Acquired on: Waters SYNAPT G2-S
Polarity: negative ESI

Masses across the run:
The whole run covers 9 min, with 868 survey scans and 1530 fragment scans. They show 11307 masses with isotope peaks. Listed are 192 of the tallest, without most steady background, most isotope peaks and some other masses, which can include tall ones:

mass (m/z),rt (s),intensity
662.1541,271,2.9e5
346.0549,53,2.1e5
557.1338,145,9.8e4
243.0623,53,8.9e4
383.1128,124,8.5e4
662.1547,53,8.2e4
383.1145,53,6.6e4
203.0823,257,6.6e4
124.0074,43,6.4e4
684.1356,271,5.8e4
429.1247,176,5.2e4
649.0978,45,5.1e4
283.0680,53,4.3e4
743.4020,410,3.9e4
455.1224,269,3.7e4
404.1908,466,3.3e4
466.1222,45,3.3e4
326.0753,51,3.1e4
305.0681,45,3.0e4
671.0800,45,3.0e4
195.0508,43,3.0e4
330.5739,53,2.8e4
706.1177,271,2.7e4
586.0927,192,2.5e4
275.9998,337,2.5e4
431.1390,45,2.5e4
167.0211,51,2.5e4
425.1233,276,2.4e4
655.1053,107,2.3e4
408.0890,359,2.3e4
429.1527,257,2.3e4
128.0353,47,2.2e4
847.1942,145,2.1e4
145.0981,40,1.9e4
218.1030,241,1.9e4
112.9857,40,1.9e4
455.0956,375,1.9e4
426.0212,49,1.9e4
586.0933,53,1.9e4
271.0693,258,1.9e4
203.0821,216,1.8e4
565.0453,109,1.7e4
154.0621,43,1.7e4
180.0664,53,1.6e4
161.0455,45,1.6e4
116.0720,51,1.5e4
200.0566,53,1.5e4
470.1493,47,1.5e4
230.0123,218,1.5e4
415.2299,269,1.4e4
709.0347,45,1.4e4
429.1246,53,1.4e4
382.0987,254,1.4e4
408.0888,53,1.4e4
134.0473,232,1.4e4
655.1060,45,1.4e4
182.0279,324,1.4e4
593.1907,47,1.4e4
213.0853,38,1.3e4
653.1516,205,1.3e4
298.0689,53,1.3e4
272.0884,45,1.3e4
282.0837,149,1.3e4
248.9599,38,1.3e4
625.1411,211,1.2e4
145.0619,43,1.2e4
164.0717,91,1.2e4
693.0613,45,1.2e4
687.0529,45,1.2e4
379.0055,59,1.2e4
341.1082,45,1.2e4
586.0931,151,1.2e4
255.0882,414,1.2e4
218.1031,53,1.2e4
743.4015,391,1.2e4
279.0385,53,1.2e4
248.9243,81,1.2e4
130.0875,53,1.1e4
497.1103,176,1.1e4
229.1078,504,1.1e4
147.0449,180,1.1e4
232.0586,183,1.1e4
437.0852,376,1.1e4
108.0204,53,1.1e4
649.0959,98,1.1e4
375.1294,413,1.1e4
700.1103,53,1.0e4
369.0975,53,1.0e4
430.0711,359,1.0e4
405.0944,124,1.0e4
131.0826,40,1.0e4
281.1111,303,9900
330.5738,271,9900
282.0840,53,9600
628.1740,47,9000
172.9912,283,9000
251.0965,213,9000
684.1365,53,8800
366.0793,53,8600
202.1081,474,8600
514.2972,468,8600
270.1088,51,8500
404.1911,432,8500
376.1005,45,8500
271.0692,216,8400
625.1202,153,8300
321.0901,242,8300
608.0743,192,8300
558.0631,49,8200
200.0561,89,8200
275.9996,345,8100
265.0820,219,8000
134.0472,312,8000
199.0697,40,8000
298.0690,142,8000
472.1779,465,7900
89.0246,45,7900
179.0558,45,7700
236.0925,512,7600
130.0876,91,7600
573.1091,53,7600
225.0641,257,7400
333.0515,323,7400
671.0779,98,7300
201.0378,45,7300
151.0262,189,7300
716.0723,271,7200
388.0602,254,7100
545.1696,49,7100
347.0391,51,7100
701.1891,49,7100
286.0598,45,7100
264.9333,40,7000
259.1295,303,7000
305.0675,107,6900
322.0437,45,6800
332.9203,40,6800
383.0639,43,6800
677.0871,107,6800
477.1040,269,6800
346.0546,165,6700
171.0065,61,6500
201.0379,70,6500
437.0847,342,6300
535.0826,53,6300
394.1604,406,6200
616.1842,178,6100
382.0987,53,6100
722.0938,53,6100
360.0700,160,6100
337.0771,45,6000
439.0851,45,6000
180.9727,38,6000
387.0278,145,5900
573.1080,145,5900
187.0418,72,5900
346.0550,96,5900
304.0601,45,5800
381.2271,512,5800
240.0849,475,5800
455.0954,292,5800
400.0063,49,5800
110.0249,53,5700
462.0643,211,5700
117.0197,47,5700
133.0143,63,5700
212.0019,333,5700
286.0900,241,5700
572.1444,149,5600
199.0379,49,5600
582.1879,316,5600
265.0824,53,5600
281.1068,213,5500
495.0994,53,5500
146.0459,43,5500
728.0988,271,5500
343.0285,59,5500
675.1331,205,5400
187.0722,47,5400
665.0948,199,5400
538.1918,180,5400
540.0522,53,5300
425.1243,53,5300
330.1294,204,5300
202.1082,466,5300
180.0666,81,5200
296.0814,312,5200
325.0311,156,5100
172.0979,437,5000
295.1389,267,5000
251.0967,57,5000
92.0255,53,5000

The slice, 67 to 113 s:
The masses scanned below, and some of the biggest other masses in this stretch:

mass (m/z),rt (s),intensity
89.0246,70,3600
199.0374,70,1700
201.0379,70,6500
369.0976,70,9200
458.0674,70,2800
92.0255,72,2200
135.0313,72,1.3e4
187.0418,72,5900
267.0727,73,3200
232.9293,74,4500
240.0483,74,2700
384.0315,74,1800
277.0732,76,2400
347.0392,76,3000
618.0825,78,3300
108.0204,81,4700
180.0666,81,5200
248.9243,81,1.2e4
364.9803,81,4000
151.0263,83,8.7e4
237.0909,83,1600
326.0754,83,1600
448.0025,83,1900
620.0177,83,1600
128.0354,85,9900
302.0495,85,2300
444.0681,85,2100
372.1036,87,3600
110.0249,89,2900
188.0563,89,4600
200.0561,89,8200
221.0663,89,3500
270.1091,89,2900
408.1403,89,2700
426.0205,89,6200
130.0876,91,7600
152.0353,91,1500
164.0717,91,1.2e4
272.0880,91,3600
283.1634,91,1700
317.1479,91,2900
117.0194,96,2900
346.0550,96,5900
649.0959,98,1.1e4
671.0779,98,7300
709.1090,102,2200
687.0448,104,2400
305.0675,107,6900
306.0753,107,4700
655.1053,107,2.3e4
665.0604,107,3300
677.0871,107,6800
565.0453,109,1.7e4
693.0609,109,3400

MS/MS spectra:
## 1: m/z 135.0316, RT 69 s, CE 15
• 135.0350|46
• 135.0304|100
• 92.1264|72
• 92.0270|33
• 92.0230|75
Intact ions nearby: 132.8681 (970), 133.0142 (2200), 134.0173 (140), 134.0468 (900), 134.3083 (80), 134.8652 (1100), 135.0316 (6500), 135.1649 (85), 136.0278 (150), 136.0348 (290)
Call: Ion formula C5H3N4O-; adduct and structure open. Possibly formed in the source.

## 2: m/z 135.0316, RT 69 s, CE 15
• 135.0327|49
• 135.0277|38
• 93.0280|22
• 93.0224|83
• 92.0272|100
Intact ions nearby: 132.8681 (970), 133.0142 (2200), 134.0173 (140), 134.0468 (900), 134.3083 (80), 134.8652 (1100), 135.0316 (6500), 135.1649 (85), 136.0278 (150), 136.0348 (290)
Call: Ion formula C5H3N4O-; adduct and structure open. Possibly formed in the source.

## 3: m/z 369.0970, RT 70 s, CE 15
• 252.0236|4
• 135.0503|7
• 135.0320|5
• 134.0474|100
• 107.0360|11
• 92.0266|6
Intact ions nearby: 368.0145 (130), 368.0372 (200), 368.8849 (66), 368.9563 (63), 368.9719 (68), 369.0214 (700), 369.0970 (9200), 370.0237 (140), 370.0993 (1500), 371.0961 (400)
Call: Likely s-adenosyl-l-cysteine, Nc1ncnc2c1ncn2C1OC(CSCC(N)C(=O)O)C(O)C1O (C13H18N6O5S, [M-H]-).
Assigned peaks:
  134.0474: C5H4N5- deprotonated adenine
  135.0320: C5H3N4O-
Structure candidates for C13H18N6O5S [M-H]-, most likely first:
  s-adenosyl-l-cysteine, Nc1ncnc2c1ncn2C1OC(CSCC(N)C(=O)O)C(O)C1O: 0.72
  something else: 0.28

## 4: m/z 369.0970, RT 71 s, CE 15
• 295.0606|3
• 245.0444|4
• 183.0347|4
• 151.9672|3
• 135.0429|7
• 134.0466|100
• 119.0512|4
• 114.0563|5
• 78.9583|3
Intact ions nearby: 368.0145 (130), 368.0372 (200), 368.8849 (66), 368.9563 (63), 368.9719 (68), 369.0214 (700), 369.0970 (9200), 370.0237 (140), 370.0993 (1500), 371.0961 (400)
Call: Likely s-adenosyl-l-cysteine, Nc1ncnc2c1ncn2C1OC(CSCC(N)C(=O)O)C(O)C1O (C13H18N6O5S, [M-H]-).
Assigned peaks:
  114.0563: C5H8NO2-
Structure candidates for C13H18N6O5S [M-H]-, most likely first:
  s-adenosyl-l-cysteine, Nc1ncnc2c1ncn2C1OC(CSCC(N)C(=O)O)C(O)C1O: 0.71
  something else: 0.29

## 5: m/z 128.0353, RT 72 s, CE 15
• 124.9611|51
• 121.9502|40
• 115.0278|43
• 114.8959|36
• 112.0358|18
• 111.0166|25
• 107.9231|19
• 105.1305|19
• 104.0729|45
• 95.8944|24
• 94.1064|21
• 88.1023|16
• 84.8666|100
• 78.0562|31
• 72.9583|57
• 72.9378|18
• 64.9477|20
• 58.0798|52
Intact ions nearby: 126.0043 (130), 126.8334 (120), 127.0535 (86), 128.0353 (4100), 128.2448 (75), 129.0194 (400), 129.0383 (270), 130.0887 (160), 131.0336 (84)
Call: No confident match or formula.

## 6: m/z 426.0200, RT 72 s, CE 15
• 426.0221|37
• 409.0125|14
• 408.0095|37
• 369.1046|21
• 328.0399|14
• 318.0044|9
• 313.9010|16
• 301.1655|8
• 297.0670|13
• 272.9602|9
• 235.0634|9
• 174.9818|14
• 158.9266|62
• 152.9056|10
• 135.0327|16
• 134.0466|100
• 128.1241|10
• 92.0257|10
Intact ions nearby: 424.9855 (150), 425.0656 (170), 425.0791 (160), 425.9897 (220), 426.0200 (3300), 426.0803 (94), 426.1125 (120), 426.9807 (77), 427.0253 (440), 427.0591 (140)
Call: Likely Adenosine 5'-diphosphate, Nc1ncnc2c1ncn2C1OC(COP(=O)(O)OP(=O)(O)O)C(O)C1O or a close isomer (C10H15N5O10P2, [M-H]-). Likely class: Purine nucleotides.
Assigned peaks:
  92.0257: C4H2N3-
  318.0044: C9H10N3O6P2-
  408.0095: C10H12N5O9P2- (H2O lost)
  426.0221: C10H14N5O10P2- (precursor)
Structure candidates for C10H15N5O10P2 [M-H]-, most likely first:
  Adenosine 5'-diphosphate, Nc1ncnc2c1ncn2C1OC(COP(=O)(O)OP(=O)(O)O)C(O)C1O: 0.32
  Adenosine 3',5'-diphosphate, Nc1ncnc2c1ncn2C1OC(COP(=O)(O)O)C(OP(=O)(O)O)C1O: 0.07
  adenosine-2'-5'-diphosphate, Nc1ncnc2c1ncn2C1OC(COP(=O)(O)O)C(O)C1OP(=O)(O)O: 0.06
  Nc1nc2c(ncn2C2OC(COP(=O)(O)OP(=O)(O)O)CC2O)c(=O)[nH]1: 0.04
  something else: 0.51

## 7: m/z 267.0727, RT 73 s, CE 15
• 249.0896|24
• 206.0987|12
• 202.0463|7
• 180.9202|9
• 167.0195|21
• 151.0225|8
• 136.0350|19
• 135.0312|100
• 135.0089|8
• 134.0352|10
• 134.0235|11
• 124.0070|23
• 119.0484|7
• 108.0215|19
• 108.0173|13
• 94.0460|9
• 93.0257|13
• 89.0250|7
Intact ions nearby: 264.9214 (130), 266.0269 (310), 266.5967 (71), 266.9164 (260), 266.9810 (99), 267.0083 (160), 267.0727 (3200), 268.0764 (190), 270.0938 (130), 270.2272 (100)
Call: Ion C10H11N4O5-, likely [M-H]- of C10H12N4O5; structure open.
Assigned peaks:
  89.0250: C3H5O3-
  134.0352: C6H4N3O-
  135.0312: C5H3N4O-
  202.0463: C6H8N3O5- (C4H3N lost)
Structure candidates for C10H12N4O5 [M-H]-, most likely first:
  Inosine, O=c1nc[nH]c2c1ncn2C1OC(CO)C(O)C1O: 0.44
  something else: 0.56

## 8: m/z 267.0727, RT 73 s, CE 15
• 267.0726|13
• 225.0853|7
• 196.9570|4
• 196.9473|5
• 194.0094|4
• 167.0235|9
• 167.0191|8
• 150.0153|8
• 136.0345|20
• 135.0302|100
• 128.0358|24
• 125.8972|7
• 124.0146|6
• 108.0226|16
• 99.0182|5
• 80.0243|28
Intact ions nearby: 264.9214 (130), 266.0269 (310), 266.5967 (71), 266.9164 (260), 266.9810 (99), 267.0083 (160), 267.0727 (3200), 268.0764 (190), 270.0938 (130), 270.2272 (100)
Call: Ion C10H11N4O5-, likely [M-H]- of C10H12N4O5; structure open.
Assigned peaks:
  108.0226: C6H4O2-•
  124.0146: C4H2N3O2-
  128.0358: C5H6NO3-
  135.0302: C4H7O5-
  267.0726: C10H11N4O5- (precursor)
Structure candidates for C10H12N4O5 [M-H]-, most likely first:
  Inosine, O=c1nc[nH]c2c1ncn2C1OC(CO)C(O)C1O: 0.44
  Allopurinol riboside, OCC1OC(n2ncc3c(O)ncnc32)C(O)C1O: 0.05
  O=c1ncn(C2OC(CO)C(O)C2O)c2nc[nH]c12: 0.03
  something else: 0.48

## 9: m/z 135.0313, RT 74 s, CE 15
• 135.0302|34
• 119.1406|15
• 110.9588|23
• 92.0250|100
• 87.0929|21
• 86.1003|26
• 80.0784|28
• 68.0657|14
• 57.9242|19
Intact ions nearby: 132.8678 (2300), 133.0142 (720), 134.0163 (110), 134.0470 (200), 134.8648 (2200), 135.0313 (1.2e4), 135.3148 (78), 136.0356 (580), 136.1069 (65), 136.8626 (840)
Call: Best ion formula, uncertain: C5H3N4O-.

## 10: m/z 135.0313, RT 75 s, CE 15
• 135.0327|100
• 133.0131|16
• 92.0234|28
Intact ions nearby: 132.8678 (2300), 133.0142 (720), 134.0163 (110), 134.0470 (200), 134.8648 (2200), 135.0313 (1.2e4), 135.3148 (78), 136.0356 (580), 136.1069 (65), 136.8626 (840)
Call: Ion formula C5H3N4O-; adduct and structure open. Possibly formed in the source.

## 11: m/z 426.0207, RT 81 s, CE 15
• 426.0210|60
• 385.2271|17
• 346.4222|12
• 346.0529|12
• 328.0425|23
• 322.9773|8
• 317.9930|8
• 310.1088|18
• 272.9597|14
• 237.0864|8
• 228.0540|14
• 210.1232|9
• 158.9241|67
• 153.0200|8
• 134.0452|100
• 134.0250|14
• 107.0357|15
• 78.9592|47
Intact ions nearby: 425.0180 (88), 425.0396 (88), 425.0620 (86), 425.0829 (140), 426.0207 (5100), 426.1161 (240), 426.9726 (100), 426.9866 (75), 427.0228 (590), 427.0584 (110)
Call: Tentatively Adenosine 5'-diphosphate, Nc1ncnc2c1ncn2C1OC(COP(=O)(O)OP(=O)(O)O)C(O)C1O or a related isomer (C10H15N5O10P2, [M-H]-).
Assigned peaks:
  78.9592: O3P-
  134.0452: C4H8NO4-
  153.0200: C7H5O4-
  426.0210: C10H14N5O10P2- (precursor)
Structure candidates for C10H15N5O10P2 [M-H]-, most likely first:
  Adenosine 5'-diphosphate, Nc1ncnc2c1ncn2C1OC(COP(=O)(O)OP(=O)(O)O)C(O)C1O: 0.24
  Nc1ncnc2c1ncn2C1OC(CO)C(OP(=O)(O)OP(=O)(O)O)C1O: 0.08
  Nc1ncnc2c1ncn2C1OC(CO)C(O)C1OP(=O)(O)OP(=O)(O)O: 0.06
  adenosine-2'-5'-diphosphate, Nc1ncnc2c1ncn2C1OC(COP(=O)(O)O)C(O)C1OP(=O)(O)O: 0.05
  something else: 0.57

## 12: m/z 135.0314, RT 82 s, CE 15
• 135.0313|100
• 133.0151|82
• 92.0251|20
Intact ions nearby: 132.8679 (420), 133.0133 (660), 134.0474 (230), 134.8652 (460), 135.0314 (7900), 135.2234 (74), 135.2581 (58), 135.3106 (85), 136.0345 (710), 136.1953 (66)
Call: Best ion formula, uncertain: C5H3N4O-. A better scan would help confirm this.

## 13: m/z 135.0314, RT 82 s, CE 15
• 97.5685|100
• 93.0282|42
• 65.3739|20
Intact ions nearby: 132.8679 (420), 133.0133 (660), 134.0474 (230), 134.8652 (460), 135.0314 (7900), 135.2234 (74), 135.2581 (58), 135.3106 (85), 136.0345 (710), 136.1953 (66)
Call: Best ion formula, uncertain: C5H3N4O-. A better scan would help confirm this. Some main peaks are unassigned, so the spectrum may be mixed.

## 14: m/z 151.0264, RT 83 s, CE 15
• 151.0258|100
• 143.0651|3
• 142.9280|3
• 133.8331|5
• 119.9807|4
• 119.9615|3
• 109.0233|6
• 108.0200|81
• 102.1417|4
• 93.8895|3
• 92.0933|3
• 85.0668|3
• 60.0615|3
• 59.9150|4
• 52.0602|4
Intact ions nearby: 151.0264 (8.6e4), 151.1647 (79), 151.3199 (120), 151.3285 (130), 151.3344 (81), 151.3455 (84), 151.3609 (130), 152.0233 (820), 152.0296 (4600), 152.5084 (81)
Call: Ion C5H3N4O2-, likely [M-H]- of C5H4N4O2; structure open. A better scan would help confirm this.
Assigned peaks:
  108.0200: C4H2N3O- (HNCO lost)
  151.0258: C5H3N4O2- (precursor)
Structure candidates for C5H4N4O2 [M-H]-, most likely first:
  Oxypurinol, O=c1nc2[nH][nH]cc-2c(=O)[nH]1: 0.26
  something else: 0.74

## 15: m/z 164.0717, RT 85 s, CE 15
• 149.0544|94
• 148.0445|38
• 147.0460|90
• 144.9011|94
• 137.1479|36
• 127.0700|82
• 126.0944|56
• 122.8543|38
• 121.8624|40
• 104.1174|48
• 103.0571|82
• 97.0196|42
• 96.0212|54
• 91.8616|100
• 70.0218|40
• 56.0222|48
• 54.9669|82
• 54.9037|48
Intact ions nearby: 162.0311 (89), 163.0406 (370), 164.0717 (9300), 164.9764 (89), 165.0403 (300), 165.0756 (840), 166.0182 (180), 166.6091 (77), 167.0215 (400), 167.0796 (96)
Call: Best ion formula, uncertain: C9H10NO2-. Some main peaks are unassigned, so the spectrum may be mixed.

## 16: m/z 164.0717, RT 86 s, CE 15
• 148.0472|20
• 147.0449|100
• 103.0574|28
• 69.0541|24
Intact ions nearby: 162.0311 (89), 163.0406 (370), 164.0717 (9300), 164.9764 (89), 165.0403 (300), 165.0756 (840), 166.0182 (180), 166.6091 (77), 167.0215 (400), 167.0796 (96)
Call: Ion formula C9H10NO2-; adduct and structure open.
Assigned peaks:
  147.0449: C9H7O2- (NH3 lost)

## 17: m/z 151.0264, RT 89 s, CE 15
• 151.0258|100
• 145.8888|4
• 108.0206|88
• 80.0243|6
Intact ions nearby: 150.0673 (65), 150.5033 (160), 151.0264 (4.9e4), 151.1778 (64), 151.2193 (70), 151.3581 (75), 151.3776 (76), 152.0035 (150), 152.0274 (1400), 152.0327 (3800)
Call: Ion C5H3N4O2-, likely [M-H]- of C5H4N4O2; structure open.
Assigned peaks:
  108.0206: C4H2N3O- (HNCO lost)
  151.0258: C5H3N4O2- (precursor)
Structure candidates for C5H4N4O2 [M-H]-, most likely first:
  Oxypurinol, O=c1nc2[nH][nH]cc-2c(=O)[nH]1: 0.32
  something else: 0.68

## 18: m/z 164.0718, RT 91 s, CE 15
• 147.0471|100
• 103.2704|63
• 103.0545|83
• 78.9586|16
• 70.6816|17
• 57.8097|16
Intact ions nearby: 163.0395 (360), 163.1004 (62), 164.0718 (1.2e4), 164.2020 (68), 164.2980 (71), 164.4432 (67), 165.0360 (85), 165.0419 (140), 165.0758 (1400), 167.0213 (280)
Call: Ion formula C9H10NO2-; adduct and structure open. A better scan would help confirm this.

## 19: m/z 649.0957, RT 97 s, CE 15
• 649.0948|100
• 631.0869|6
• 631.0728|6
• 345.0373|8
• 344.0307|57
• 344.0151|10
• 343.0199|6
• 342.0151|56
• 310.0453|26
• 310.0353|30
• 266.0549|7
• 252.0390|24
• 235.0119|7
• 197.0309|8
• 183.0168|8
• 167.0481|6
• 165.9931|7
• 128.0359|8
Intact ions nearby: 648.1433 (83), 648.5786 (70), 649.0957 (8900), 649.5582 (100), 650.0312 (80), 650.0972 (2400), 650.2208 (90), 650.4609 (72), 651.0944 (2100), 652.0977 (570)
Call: Losses from the precursor: H2O to 631.0869.

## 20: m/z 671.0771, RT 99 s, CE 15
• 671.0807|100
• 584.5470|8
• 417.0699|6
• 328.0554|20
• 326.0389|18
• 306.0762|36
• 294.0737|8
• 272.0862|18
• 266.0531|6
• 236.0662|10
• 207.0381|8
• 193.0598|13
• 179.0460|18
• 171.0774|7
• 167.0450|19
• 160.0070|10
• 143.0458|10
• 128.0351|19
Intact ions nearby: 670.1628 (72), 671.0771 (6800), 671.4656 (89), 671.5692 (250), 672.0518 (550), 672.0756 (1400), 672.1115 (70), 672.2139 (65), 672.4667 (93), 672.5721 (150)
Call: Unknown.

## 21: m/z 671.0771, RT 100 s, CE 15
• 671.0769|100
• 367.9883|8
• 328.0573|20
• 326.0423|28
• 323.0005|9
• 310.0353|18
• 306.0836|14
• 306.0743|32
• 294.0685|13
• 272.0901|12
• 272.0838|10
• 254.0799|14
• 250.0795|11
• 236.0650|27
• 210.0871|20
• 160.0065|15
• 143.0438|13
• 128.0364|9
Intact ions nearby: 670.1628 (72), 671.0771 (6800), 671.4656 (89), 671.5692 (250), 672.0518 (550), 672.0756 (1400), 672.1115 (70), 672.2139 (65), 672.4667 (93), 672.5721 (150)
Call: Unknown.

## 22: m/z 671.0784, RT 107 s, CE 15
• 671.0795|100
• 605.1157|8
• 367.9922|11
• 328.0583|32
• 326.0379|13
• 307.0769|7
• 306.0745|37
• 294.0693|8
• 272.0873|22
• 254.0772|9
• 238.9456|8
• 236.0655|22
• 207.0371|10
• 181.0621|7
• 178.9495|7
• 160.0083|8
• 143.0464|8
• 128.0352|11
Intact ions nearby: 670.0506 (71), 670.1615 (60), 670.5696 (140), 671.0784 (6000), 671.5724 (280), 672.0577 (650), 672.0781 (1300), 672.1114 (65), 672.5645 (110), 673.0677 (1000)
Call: Unknown.

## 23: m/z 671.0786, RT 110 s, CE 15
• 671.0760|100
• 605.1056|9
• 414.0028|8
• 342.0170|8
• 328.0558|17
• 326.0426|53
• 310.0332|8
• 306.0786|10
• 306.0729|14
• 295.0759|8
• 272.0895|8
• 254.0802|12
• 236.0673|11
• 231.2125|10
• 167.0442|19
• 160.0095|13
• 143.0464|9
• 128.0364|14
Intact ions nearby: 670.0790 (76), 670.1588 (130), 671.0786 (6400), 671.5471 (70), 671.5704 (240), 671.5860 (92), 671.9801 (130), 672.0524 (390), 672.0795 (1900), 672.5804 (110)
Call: Unknown.

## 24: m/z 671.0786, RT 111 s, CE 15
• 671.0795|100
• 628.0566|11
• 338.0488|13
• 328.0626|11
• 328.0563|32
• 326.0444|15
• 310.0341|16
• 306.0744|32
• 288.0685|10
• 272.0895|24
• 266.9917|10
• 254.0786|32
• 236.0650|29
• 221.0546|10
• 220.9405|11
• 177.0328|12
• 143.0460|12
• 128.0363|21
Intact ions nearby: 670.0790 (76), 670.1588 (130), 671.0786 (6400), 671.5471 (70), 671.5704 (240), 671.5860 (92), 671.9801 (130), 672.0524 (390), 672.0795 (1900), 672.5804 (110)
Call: Unknown.

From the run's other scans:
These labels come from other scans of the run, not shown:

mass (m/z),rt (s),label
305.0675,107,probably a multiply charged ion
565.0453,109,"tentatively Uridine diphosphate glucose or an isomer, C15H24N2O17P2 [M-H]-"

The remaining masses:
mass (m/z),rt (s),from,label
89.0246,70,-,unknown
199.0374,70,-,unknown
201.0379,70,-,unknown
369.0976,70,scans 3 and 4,"likely s-adenosyl-l-cysteine, C13H18N6O5S [M-H]-"
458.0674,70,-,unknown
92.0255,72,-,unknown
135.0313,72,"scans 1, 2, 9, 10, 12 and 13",probably C5H3N4O-
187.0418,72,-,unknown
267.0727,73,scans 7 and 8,probably C10H12N4O5 [M-H]-
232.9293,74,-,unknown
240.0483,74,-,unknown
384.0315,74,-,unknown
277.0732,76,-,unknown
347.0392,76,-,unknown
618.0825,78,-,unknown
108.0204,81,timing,probably an in-source fragment of the molecule that gives 151.0263 (C5H4N4O2)
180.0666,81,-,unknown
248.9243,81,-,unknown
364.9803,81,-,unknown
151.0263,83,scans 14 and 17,probably C5H4N4O2 [M-H]-
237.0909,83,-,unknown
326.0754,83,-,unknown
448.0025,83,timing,probably [M+Na-2H]- of the molecule that gives 426.0205 (likely Adenosine 5'-diphosphate or an isomer)
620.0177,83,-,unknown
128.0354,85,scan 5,unknown
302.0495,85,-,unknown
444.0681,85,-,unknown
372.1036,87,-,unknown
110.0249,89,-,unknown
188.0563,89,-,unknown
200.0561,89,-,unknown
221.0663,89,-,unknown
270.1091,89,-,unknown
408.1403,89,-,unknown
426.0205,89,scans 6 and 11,"likely Adenosine 5'-diphosphate or an isomer, C10H15N5O10P2 [M-H]-"
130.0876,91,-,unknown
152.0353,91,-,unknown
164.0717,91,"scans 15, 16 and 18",tentatively C9H10NO2- (the spectrum may be mixed)
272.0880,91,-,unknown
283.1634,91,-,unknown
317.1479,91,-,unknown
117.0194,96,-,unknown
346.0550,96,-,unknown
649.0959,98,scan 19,unknown
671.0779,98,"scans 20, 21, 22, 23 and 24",unknown
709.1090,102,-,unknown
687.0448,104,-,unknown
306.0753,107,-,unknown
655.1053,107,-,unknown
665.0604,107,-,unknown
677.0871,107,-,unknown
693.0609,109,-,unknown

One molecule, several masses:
- At 83 s, 2 masses probably come from one molecule, C5H4N4O2: 151.0263 [M-H]- and 108.0204 fragment.
- At 89 s, 2 masses probably come from one molecule, likely Adenosine 5'-diphosphate or an isomer (C10H15N5O10P2): 426.0205 [M-H]- and 448.0025 [M+Na-2H]-.